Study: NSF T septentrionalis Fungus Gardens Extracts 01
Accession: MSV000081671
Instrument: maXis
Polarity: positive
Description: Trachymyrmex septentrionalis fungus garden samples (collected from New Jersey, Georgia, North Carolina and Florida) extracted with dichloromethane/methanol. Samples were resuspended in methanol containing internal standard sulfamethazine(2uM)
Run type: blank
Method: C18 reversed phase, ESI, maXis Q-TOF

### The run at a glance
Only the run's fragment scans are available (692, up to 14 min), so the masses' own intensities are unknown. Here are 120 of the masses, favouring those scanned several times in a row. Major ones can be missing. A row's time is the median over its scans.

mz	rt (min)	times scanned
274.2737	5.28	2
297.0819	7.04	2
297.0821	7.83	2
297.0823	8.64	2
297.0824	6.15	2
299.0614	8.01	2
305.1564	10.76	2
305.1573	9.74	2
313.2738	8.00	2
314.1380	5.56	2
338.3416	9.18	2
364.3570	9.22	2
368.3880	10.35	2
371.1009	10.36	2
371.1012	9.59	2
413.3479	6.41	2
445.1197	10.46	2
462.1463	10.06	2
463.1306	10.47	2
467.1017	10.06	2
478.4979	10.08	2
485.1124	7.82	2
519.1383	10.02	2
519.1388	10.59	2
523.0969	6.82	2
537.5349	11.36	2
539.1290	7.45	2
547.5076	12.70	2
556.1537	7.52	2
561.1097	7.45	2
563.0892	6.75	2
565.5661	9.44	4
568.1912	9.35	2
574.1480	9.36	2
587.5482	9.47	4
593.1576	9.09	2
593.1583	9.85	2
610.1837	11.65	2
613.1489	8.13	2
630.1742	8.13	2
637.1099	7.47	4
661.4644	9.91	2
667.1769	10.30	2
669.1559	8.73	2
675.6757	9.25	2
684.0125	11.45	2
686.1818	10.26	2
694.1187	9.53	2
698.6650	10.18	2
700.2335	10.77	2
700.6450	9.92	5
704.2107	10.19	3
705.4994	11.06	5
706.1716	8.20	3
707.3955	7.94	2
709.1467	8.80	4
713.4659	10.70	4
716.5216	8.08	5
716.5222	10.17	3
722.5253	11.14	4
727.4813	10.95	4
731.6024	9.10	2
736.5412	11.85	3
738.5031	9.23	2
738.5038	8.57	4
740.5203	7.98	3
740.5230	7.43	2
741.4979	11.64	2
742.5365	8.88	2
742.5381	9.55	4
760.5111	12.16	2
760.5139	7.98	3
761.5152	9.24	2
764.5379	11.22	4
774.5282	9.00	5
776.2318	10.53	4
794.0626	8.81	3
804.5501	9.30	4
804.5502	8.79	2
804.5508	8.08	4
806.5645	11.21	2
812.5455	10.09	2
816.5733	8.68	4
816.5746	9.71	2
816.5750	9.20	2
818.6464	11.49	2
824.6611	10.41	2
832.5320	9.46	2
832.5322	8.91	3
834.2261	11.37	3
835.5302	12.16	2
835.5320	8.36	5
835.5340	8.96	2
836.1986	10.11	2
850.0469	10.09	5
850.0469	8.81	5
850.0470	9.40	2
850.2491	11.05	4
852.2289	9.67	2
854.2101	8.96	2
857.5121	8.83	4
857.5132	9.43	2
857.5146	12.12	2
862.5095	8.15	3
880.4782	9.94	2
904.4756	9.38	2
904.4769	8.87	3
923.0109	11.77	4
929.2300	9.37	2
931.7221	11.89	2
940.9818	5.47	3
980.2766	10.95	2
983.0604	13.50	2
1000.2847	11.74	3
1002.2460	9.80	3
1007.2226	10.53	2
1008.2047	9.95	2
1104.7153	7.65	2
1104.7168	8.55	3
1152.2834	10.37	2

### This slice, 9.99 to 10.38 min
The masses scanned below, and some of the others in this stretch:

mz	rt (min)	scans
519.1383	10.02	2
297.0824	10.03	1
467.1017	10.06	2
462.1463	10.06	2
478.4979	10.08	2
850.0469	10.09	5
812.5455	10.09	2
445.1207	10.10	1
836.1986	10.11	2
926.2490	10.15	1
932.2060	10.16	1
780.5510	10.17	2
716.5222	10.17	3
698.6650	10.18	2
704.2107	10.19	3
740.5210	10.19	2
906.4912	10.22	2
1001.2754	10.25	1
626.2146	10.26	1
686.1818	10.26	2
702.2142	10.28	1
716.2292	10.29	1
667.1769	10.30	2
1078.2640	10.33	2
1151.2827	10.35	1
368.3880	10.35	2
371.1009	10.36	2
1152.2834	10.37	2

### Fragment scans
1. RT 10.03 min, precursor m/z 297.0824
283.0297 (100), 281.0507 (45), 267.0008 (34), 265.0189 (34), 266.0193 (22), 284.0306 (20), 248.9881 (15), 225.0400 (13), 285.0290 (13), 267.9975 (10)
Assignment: Likely siloxane background ion. This scan alone may not settle the call.

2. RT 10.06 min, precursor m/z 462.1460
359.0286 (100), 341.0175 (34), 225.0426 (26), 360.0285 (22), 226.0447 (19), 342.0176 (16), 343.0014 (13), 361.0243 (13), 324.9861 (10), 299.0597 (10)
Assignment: Likely siloxane background ion.

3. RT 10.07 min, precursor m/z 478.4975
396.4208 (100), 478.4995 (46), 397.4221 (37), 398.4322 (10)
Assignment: Best ion formula, uncertain: C32H64NO+. This scan alone may not settle the call.
Assigned peaks: 478.4995: precursor; 396.4208: C26H54NO+ loss of C6H10

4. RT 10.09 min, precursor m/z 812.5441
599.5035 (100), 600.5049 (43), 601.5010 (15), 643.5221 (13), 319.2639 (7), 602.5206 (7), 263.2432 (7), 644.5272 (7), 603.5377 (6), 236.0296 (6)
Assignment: Best ion formula, uncertain: C44H79NO10P+.
Assigned peaks: 644.5272: C40H70NO5+; 643.5221: C41H72O3P+; 601.5010: C35H69O7+; 599.5035: C39H67O4+; 319.2639: C21H35O2+

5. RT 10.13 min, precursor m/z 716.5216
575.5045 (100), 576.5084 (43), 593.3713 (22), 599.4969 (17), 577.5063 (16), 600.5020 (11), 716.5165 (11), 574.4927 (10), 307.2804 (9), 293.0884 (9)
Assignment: PE 34:2, C39H74NO8P, [M+H]+; phosphatidylethanolamine by its class-specific fragments.
Assigned peaks: 716.5165: precursor; 575.5045: C37H67O4+; 574.4927: C33H69NO4P+

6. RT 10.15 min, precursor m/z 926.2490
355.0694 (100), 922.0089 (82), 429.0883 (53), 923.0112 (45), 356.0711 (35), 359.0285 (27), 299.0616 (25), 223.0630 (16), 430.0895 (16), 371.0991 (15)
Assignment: Likely siloxane background ion.

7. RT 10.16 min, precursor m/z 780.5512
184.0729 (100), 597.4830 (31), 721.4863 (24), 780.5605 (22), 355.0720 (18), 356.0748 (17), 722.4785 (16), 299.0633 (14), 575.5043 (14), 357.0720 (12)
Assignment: Fragments are those of a phosphatidylcholine. Mass fits PC 36:5, C44H78NO8P, as [M+H]+.
Assigned peaks: 780.5605: precursor; 597.4830: C32H70O7P+; 575.5043: C37H67O4+; 357.0720: C15H18O8P+; 184.0729: C5H15NO4P+

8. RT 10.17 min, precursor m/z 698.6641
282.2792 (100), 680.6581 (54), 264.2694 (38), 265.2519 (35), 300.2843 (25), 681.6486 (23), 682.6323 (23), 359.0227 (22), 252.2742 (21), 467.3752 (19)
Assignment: Likely the lipid Cer 43:0;O4 (C43H87NO5, [M+H]+).

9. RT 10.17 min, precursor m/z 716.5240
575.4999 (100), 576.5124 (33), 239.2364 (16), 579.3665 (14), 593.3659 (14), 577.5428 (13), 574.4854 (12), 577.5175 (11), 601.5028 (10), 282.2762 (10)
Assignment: [M+H]+ of PE 34:2, C39H74NO8P (rule-based lipid annotation).
Assigned peaks: 576.5124: C33H71NO4P+; 239.2364: C16H31O+

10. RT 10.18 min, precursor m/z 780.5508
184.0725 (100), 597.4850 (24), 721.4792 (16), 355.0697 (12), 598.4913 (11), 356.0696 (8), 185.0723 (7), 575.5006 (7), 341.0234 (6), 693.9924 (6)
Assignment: Likely the lipid PC 36:5 (C44H78NO8P, [M+H]+).
Assigned peaks: 721.4792: C41H70O8P+ loss of C3H9N; 575.5006: C37H67O4+; 184.0725: C5H15NO4P+

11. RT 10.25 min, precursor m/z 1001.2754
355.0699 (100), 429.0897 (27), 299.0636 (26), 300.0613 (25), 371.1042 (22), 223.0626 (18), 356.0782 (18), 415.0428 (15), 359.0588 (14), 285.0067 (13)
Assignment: Likely siloxane background ion. This scan alone may not settle the call.

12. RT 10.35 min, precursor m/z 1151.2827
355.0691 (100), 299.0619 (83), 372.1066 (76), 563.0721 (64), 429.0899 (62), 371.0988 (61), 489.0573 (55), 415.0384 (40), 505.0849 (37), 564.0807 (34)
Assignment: Best ion formula, uncertain: C52H56NaO28+.
Assigned peaks: 371.0988: C16H19O10+; 299.0619: C9H15O11+

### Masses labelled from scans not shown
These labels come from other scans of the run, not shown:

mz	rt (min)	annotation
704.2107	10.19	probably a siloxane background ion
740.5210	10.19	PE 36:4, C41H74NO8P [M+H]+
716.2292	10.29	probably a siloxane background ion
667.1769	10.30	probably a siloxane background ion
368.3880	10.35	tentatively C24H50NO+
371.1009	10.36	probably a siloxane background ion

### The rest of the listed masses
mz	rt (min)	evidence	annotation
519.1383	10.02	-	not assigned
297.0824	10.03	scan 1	probably a siloxane background ion
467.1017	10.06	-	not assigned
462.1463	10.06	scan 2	probably a siloxane background ion
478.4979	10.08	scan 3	tentatively C32H64NO+
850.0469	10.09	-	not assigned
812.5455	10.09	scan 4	tentatively C44H79NO10P+
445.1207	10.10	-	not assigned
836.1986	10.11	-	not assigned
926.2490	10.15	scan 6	probably a siloxane background ion
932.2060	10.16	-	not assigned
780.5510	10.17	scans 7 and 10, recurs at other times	PC 36:5, C44H78NO8P [M+H]+ (perhaps background, or a peak's tail)
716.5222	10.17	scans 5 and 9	PE 34:2, C39H74NO8P [M+H]+
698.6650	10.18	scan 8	likely Cer 43:0;O4, C43H87NO5 [M+H]+
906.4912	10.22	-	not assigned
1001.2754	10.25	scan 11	probably a siloxane background ion
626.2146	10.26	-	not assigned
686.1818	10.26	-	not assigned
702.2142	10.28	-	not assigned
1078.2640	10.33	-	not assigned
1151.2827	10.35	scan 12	tentatively C52H56NaO28+
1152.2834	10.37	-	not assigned